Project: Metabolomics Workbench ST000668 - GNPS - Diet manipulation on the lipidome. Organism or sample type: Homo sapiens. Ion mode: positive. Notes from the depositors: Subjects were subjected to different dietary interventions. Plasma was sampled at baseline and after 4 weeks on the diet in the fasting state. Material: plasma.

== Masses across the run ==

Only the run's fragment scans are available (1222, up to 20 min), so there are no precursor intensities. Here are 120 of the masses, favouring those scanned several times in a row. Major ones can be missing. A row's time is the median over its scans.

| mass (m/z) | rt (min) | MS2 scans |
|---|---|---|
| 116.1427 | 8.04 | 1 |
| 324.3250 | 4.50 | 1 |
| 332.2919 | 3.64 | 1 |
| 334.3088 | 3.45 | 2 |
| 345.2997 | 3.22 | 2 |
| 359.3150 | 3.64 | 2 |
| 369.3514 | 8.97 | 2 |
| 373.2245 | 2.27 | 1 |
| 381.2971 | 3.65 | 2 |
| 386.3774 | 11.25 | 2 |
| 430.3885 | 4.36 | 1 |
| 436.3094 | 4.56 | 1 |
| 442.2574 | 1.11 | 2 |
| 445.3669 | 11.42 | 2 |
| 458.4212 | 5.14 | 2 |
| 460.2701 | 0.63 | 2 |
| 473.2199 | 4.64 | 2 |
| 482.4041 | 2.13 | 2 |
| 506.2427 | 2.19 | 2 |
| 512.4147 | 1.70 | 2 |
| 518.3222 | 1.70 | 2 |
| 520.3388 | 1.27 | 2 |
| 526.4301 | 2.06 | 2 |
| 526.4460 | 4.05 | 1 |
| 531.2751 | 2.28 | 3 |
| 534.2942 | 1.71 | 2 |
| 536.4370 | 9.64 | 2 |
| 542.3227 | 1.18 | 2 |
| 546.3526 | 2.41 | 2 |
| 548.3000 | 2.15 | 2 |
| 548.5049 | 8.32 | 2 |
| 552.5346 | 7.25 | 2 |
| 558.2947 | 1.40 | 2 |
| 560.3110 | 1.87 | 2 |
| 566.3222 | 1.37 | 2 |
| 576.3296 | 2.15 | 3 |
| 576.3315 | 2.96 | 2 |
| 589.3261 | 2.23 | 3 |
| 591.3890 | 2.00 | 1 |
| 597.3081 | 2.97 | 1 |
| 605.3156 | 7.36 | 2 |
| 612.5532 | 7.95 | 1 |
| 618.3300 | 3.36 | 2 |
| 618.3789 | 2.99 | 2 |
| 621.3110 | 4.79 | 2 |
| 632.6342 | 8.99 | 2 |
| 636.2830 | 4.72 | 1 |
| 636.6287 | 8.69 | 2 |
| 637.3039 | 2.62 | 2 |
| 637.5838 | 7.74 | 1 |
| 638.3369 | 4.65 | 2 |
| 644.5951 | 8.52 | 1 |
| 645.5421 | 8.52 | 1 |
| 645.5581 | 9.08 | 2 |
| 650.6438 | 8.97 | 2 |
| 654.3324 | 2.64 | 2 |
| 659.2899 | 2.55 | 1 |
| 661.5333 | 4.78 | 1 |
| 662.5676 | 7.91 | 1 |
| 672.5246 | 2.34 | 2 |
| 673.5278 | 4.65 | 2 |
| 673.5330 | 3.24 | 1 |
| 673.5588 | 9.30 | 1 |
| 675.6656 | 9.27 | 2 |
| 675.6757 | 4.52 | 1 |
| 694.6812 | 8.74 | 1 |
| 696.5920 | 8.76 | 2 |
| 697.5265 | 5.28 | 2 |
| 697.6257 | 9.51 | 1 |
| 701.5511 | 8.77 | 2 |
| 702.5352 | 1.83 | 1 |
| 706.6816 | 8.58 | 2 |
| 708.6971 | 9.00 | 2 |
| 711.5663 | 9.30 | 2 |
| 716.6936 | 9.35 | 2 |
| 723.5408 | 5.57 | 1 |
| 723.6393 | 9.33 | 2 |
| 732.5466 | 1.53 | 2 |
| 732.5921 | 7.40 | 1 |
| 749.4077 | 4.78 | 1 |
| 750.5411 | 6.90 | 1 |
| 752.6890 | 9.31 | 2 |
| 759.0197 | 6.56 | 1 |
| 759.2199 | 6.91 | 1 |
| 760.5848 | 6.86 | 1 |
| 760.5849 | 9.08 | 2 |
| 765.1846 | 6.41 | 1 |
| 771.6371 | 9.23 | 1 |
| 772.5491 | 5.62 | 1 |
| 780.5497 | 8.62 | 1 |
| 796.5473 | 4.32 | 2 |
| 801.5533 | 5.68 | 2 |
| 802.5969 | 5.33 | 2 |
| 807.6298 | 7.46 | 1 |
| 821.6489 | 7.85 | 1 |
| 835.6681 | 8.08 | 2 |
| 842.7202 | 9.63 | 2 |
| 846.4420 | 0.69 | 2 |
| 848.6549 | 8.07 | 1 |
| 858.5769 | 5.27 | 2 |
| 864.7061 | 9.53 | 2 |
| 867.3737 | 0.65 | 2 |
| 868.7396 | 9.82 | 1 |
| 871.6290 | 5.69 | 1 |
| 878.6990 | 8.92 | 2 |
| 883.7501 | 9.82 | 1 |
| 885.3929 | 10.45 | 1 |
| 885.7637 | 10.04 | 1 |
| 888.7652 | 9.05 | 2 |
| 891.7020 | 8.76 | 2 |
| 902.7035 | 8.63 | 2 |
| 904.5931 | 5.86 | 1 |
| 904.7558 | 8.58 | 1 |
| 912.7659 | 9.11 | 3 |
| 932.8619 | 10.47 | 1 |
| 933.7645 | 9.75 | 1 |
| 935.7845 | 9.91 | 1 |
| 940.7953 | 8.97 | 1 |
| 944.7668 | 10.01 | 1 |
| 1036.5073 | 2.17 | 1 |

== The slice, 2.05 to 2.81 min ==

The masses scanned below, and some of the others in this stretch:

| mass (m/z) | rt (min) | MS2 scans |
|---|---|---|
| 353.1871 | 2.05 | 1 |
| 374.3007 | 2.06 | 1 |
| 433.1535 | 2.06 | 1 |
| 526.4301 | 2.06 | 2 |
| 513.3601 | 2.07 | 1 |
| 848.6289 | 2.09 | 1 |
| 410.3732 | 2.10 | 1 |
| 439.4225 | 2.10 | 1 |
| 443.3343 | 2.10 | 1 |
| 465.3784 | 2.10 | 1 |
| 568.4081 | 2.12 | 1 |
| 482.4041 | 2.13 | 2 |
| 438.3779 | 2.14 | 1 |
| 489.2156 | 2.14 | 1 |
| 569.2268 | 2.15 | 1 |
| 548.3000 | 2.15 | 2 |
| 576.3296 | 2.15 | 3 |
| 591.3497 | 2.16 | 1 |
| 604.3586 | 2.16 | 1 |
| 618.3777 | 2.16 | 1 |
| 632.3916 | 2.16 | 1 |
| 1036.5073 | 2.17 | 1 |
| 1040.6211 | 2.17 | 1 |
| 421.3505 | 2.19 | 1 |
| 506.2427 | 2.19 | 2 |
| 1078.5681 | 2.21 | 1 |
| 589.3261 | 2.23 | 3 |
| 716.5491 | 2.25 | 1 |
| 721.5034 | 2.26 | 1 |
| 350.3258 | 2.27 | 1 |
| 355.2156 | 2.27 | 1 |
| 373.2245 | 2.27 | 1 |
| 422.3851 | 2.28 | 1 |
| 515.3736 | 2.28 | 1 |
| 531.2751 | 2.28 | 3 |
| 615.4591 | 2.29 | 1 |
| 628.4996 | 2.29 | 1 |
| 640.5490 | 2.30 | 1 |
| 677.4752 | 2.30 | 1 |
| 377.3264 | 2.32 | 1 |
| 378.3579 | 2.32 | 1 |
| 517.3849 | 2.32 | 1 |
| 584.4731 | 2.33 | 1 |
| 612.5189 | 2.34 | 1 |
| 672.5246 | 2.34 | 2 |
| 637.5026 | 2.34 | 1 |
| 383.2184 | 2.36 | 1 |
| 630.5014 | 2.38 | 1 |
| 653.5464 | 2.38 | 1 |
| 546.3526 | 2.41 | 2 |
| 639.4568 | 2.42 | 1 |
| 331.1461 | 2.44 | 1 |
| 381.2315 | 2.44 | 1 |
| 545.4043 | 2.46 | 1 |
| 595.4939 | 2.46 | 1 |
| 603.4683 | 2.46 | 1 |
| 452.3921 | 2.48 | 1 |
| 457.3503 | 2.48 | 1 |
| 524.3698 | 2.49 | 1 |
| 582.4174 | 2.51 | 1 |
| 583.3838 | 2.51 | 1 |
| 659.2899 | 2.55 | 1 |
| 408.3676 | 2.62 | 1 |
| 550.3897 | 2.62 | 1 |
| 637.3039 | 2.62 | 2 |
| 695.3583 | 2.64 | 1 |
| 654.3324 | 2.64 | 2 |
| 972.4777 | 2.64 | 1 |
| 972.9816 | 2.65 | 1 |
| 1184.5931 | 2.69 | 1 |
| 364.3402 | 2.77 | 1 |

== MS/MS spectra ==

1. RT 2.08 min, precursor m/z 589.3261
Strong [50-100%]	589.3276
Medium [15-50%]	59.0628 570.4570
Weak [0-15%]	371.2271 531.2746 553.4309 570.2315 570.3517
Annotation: Ion formula probably C35H45N2O6+. This ion alone may not settle the call.

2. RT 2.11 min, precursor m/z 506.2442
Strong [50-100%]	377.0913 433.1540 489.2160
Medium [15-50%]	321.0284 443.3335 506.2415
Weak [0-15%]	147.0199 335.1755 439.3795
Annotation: Ion C23H42NO7P2+, likely [M+NH4]+ of C23H38O7P2; structure open. Estimated probability 0.81.
Structure candidates for C23H38O7P2 [M+NH4]+, most likely first: 0.18 CC(C)(C)c1cc(C(C)(C)C)c(OP2OCC3(CO2)COP(=O)(O)OC3)c(C(C)(C)C)c1 (in silico); 0.82 none of these
Peak assignments: 147.0199 = C5H8O3P+; 321.0284 = C11H15O7P2+; 377.0913 = C15H23O7P2+; 433.1540 = C19H31O7P2+ (loss of C4H11N); 489.2160 = C23H39O7P2+ (loss of NH3); 506.2415 = precursor

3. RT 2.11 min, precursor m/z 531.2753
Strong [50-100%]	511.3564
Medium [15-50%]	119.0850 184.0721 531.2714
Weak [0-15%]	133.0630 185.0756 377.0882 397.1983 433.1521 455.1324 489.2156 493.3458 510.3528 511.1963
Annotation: Ion formula probably C33H39O6+. This ion alone may not settle the call.

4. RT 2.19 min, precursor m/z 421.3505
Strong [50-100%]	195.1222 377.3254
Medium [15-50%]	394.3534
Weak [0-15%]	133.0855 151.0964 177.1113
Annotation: Ion C23H49O6+, likely [M+H]+ of C23H48O6; structure open. Estimated probability 0.89.
Structure candidates for C23H48O6 [M+H]+, most likely first: 0.50 2-[2-[2-[2-(2-tridecoxyethoxy)ethoxy]ethoxy]ethoxy]ethanol, CCCCCCCCCCCCCOCCOCCOCCOCCOCCO; 0.06 CC(C)CCCCCCCCCCOCCOCCOCCOCCOCCO; 0.44 none of these
Peak assignments: 195.1222 = C8H19O5+; 377.3254 = C21H45O5+ (loss of C2H4O)

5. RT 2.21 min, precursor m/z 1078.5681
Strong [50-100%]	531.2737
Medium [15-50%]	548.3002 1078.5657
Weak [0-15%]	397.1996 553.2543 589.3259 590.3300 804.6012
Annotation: Ion formula probably C66H80NO12+. This ion alone may not settle the call. Some main peaks are unassigned, so the spectrum may be mixed.

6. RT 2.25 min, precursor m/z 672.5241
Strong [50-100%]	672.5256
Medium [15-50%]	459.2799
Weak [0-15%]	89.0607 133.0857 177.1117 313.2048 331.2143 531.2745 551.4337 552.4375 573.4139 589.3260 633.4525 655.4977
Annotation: Ion C34H74NO11+, likely [M+NH4]+ of C34H70O11; structure open. This scan alone may not settle the call. Estimated probability 0.85.
Structure candidates for C34H70O11 [M+NH4]+, most likely first: 0.25 CCCCCCCCCCCCCCOCCOCCOCCOCCOCCOCCOCCOCCOCCOCCO; 0.75 none of these
Peak assignments: 89.0607 = C4H9O2+; 133.0857 = C6H13O3+; 177.1117 = C8H17O4+; 459.2799 = C20H43O11+; 552.4375 = C33H60O6+•; 655.4977 = C34H71O11+ (loss of NH3); 672.5256 = precursor

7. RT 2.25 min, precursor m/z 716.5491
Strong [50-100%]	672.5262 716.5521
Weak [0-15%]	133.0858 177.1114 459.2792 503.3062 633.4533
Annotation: Ion formula probably C36H78NO12+.

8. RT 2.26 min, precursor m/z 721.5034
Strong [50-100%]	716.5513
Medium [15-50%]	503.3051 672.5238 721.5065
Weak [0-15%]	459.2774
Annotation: Ion formula probably C36H74NaO12+. This ion alone may not settle the call. Some main peaks are unassigned, so the spectrum may be mixed.

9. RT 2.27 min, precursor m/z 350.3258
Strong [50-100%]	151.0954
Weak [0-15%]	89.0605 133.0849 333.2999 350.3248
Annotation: Precursor loses NH3 to 333.2999. Fragments with one fitting formula: 89.0605 C4H9O2+. No formula scored well. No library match.

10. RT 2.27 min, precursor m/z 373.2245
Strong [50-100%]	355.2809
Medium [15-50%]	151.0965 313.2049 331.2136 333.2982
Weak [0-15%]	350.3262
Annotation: Precursor loses C2H2O to 331.2136, C2H4O2 to 313.2049. No formula scored well. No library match.

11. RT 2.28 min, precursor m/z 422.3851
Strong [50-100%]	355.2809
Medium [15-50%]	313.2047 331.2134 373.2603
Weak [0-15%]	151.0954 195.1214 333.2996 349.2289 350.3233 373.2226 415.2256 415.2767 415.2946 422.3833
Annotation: Ion formula probably C23H52NO5+. This scan alone may not settle the call. Some main peaks are unassigned, so the spectrum may be mixed.

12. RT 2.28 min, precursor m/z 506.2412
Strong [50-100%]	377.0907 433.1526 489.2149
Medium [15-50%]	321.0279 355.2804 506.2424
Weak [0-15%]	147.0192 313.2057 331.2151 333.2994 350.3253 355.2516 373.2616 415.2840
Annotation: Ion C23H42NO7P2+, likely [M+NH4]+ of C23H38O7P2; structure open. Estimated probability 0.79.
Structure candidates for C23H38O7P2 [M+NH4]+, most likely first: 0.18 CC(C)(C)c1cc(C(C)(C)C)c(OP2OCC3(CO2)COP(=O)(O)OC3)c(C(C)(C)C)c1 (in silico); 0.82 none of these
Peak assignments: 313.2057 = C14H35O3P2+; 321.0279 = C11H15O7P2+; 331.2151 = C14H37O4P2+; 377.0907 = C15H23O7P2+; 433.1526 = C19H31O7P2+ (loss of C4H11N); 489.2149 = C23H39O7P2+ (loss of NH3); 506.2424 = precursor

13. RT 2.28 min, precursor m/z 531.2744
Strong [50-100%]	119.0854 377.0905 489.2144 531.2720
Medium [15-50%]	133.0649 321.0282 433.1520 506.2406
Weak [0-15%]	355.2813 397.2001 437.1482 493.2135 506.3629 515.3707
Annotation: Ion formula probably C33H39O6+. This ion alone may not settle the call. Some main peaks are unassigned, so the spectrum may be mixed.

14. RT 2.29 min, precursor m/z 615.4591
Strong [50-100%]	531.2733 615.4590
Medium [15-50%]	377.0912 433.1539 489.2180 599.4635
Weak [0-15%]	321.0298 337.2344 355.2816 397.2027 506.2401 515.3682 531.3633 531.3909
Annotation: Ion formula probably C36H64NaO6+. This ion alone may not settle the call.

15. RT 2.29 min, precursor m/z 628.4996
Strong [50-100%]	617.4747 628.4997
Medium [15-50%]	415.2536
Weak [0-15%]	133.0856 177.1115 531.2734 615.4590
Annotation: Ion C32H70NO10+, likely [M+NH4]+ of C32H66O10; structure open.

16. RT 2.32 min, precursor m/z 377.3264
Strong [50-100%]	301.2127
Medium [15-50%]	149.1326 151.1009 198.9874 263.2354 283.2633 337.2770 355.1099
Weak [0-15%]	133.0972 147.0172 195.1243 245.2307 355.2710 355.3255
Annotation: Ion formula probably C21H45O5+. This scan alone may not settle the call.

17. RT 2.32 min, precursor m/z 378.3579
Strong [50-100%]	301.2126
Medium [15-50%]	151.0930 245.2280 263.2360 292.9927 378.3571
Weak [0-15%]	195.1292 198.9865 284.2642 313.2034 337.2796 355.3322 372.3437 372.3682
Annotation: Ion formula probably C21H48NO4+. This scan alone may not settle the call.

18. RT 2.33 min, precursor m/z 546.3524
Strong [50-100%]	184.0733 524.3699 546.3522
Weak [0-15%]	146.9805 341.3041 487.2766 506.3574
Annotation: Composition C26H54NNaO7P+; not identified further.

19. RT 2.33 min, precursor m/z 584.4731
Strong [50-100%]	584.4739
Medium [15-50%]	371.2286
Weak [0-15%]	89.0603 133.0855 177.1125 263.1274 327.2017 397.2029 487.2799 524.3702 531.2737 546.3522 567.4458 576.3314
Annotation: Tentatively CCCCCCCCCCCCCCOCCOCCOCCOCCOCCOCCOCCOCCO or a related isomer (C30H62O9, [M+NH4]+).

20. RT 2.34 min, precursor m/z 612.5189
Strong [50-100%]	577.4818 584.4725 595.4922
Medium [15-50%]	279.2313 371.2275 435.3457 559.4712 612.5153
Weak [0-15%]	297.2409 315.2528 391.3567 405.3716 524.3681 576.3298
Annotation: Ion C36H70NO6+, likely [M+NH4]+ of C36H66O6; structure open. Estimated probability 0.76.
Peak assignments: 279.2313 = C18H31O2+; 297.2409 = C18H33O3+; 315.2528 = C18H35O4+; 391.3567 = C26H47O2+; 405.3716 = C27H49O2+; 559.4712 = C36H63O4+ (loss of 2 H2O + NH3); 577.4818 = C36H65O5+ (loss of H2O + NH3); 595.4922 = C36H67O6+ (loss of NH3); 612.5153 = precursor

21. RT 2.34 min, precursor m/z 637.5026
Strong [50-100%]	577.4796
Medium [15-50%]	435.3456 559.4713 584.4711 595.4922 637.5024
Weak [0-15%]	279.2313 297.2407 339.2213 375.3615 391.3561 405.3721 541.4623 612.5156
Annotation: Precursor loses C2H2O to 595.4922, C2H4O2 to 577.4796. No formula scored well. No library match.

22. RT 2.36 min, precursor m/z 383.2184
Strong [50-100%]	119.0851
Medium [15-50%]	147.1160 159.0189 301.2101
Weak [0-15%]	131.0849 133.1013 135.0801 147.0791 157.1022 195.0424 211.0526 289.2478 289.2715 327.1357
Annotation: Fragments with one fitting formula: 147.1160 C11H15+, 133.1013 C10H13+, 131.0849 C10H11+, 119.0851 C9H11+. No formula scored well. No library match.

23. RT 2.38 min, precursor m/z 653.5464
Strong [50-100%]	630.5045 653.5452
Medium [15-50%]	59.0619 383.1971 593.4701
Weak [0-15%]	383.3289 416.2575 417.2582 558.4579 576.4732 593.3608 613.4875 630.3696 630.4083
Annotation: Ion formula probably C38H73N2O6+. This ion alone may not settle the call. Some main peaks are unassigned, so the spectrum may be mixed.

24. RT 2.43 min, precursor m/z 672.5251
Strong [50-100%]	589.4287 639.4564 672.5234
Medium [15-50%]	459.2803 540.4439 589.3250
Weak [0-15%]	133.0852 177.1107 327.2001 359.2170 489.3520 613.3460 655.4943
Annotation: Ion formula probably C34H74NO11+. This scan alone may not settle the call. Some main peaks are unassigned, so the spectrum may be mixed.

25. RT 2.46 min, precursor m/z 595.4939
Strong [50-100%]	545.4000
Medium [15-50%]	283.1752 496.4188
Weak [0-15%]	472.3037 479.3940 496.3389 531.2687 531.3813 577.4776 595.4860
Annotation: Ion formula probably C36H67O6+. This ion alone may not settle the call. Some main peaks are unassigned, so the spectrum may be mixed.

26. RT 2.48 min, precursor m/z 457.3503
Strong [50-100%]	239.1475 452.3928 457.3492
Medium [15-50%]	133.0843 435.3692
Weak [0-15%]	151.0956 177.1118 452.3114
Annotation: Composition C24H50NaO6+; not identified further. This ion alone may not settle the call.

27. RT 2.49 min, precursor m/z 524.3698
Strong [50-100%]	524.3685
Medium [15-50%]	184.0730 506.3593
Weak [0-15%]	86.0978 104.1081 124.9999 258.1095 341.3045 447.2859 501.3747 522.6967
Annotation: Lipid: LPC 18:0 (C26H54NO7P, [M+H]+).
Peak assignments: 124.9999 = C2H6O4P+; 184.0730 = C5H15NO4P+; 341.3045 = C21H41O3+; 506.3593 = C26H53NO6P+ (loss of H2O); 524.3685 = precursor

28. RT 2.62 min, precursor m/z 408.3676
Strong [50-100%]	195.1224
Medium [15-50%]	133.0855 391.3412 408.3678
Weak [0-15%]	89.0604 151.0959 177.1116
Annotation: Tentatively 2-[2-[2-(2-tetradecoxyethoxy)ethoxy]ethoxy]ethanol, CCCCCCCCCCCCCCOCCOCCOCCOCCO or a related isomer (C22H46O5, [M+NH4]+). Estimated probability 0.51.
Peak assignments: 195.1224 = C8H19O5+; 391.3412 = C22H47O5+ (loss of NH3); 408.3678 = precursor

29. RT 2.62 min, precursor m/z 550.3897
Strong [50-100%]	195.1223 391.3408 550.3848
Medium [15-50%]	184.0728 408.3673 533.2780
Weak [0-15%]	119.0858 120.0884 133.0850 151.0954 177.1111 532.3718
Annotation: Ion formula probably C28H57NO7P+. This scan alone may not settle the call.

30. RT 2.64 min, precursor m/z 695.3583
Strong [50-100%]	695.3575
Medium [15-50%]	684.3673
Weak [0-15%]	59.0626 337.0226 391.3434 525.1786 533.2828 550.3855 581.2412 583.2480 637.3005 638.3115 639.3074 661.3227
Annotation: Ion formula probably C35H57N2O8P2+. This ion alone may not settle the call.

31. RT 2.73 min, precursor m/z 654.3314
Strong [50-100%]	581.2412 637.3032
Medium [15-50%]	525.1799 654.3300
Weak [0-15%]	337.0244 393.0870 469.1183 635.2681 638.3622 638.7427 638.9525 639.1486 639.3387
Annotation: Tentatively CC(C)(C)c1ccc(OP2(=O)OCC3(CO2)COP(=O)(Oc2ccc(C(C)(C)C)cc2C(C)(C)C)OC3)c(C(C)(C)C)c1 (C33H50O8P2, [M+NH4]+). Estimated probability 0.63.
Structure candidates for C33H50O8P2 [M+NH4]+, most likely first: 0.63 CC(C)(C)c1ccc(OP2(=O)OCC3(CO2)COP(=O)(Oc2ccc(C(C)(C)C)cc2C(C)(C)C)OC3)c(C(C)(C)C)c1; 0.37 none of these
Peak assignments: 393.0870 = C15H23O8P2+; 469.1183 = C21H27O8P2+; 525.1799 = C25H35O8P2+; 581.2412 = C29H43O8P2+ (loss of C4H11N); 637.3032 = C33H51O8P2+ (loss of NH3); 654.3300 = precursor

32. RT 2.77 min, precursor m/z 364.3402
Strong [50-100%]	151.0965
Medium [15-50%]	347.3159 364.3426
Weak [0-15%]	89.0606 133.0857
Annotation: Likely 2-[2-(2-tetradecoxyethoxy)ethoxy]ethanol, CCCCCCCCCCCCCCOCCOCCOCCO or a close isomer (C20H42O4, [M+NH4]+). Estimated probability 0.72.
Peak assignments: 151.0965 = C6H15O4+; 347.3159 = C20H43O4+ (loss of NH3); 364.3426 = precursor

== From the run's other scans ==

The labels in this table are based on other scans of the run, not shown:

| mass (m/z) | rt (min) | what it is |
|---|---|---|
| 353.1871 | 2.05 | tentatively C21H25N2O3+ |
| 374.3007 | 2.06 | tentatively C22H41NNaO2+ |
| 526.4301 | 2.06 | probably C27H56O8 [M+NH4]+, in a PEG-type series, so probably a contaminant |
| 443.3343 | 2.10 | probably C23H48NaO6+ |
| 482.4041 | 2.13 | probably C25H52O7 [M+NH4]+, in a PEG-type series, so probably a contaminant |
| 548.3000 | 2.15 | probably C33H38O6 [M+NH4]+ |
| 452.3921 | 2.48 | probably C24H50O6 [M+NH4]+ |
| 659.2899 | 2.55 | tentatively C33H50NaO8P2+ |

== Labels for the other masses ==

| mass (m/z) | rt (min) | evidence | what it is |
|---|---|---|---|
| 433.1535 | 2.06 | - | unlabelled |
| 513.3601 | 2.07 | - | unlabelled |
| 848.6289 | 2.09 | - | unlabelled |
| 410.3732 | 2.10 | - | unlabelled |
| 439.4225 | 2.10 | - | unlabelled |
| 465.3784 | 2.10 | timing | probably [M+H]+ of the molecule that gives 482.4041 (C25H52O7), in a PEG-type series, so probably a contaminant |
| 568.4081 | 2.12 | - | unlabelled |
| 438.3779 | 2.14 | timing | probably [M+NH4]+ of the molecule that gives 421.3505 (C23H48O6) |
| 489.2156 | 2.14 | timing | probably [M+H]+ of the molecule that gives 506.2427 (C23H38O7P2) |
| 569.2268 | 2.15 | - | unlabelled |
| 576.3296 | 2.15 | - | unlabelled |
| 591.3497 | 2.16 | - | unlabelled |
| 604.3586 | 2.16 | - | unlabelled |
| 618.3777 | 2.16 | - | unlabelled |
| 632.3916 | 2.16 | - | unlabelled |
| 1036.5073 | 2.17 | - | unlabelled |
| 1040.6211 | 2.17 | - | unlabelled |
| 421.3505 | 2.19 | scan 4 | probably C23H48O6 [M+H]+ |
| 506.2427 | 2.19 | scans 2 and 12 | probably C23H38O7P2 [M+NH4]+ |
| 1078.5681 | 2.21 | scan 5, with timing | probably [2M+NH4]+ of the molecule that gives 548.3000 (C33H38O6) |
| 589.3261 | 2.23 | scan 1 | tentatively C35H45N2O6+ |
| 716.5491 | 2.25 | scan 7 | tentatively C36H78NO12+ |
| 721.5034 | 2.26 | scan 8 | tentatively C36H74NaO12+ (the spectrum may be mixed) |
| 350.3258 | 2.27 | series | probably a PEG-type polymer or detergent, one of a series with steps of C2H4O |
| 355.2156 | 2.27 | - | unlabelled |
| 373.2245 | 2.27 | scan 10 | unlabelled |
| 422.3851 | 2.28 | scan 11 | tentatively C23H52NO5+ (the spectrum may be mixed) |
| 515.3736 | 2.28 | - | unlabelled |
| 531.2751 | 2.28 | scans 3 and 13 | tentatively C33H39O6+ |
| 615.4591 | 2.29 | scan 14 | tentatively C36H64NaO6+ |
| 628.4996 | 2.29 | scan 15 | probably C32H66O10 [M+NH4]+ |
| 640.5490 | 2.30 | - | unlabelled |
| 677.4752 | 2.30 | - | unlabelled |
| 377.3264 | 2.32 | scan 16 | tentatively C21H45O5+ |
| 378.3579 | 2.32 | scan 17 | tentatively C21H48NO4+ |
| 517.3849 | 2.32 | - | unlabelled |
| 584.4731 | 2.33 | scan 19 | tentatively CCCCCCCCCCCCCCOCCOCCOCCOCCOCCOCCOCCOCCO or an isomer, C30H62O9 [M+NH4]+, usually a lab contaminant |
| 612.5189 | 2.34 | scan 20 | probably C36H66O6 [M+NH4]+ |
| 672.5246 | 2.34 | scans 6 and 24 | probably C34H70O11 [M+NH4]+ |
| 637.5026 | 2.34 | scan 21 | unlabelled |
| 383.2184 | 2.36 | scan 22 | unlabelled |
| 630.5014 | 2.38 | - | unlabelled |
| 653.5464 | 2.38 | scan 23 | tentatively C38H73N2O6+ (the spectrum may be mixed) |
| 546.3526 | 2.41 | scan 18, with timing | probably [M+Na]+ of the molecule that gives 524.3698 (LPC 18:0) |
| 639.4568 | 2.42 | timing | probably [M+2Na-H]+ of the molecule that gives 612.5189 (C36H66O6) |
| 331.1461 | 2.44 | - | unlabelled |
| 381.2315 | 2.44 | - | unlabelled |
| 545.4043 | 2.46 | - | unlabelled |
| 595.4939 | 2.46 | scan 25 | tentatively C36H67O6+ (the spectrum may be mixed) |
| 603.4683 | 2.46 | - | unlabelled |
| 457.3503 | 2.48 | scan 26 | probably C24H50NaO6+ |
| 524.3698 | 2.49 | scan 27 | LPC 18:0, C26H54NO7P [M+H]+ |
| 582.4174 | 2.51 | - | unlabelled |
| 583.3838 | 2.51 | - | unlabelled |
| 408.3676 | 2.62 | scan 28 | tentatively 2-[2-[2-(2-tetradecoxyethoxy)ethoxy]ethoxy]ethanol or an isomer, C22H46O5 [M+NH4]+, usually a lab contaminant |
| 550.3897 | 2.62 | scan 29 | tentatively C28H57NO7P+ |
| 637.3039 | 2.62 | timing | probably [M+H]+ of the molecule that gives 654.3324 (C33H50O8P2), usually a lab contaminant |
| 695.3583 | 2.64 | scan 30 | tentatively C35H57N2O8P2+ |
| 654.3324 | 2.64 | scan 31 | tentatively CC(C)(C)c1ccc(OP2(=O)OCC3(CO2)COP(=O)(Oc2ccc(C(C)(C)C)cc2C(C)(C)C)OC3)c(C(C)(C)C)c1, C33H50O8P2 [M+NH4]+, usually a lab contaminant |
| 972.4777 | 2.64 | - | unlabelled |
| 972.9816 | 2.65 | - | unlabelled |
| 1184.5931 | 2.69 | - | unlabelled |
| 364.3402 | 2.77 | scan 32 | likely 2-[2-(2-tetradecoxyethoxy)ethoxy]ethanol or an isomer, C20H42O4 [M+NH4]+, usually a lab contaminant |

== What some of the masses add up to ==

- At 2.13 min, 2 masses probably come from one molecule, C25H52O7, in a PEG-type series, so probably a contaminant: 482.4041 [M+NH4]+ and 465.3784 [M+H]+.
- At 2.15 min, 2 masses probably come from one molecule, C33H38O6: 548.3000 [M+NH4]+ and 1078.5681 [2M+NH4]+.
- At 2.19 min, 2 masses probably come from one molecule, C23H48O6: 421.3505 [M+H]+ and 438.3779 [M+NH4]+.
- At 2.19 min, 2 masses probably come from one molecule, C23H38O7P2: 506.2427 [M+NH4]+ and 489.2156 [M+H]+.
- At 2.34 min, 2 masses probably come from one molecule, C36H66O6: 612.5189 [M+NH4]+ and 639.4568 [M+2Na-H]+.
- At 2.49 min, 2 masses probably come from one molecule, LPC 18:0 (C26H54NO7P): 524.3698 [M+H]+ and 546.3526 [M+Na]+.
- At 2.64 min, 2 masses probably come from one molecule, tentatively CC(C)(C)c1ccc(OP2(=O)OCC3(CO2)COP(=O)(Oc2ccc(C(C)(C)C)cc2C(C)(C)C)OC3)c(C(C)(C)C)c1 (C33H50O8P2), usually a lab contaminant: 654.3324 [M+NH4]+ and 637.3039 [M+H]+.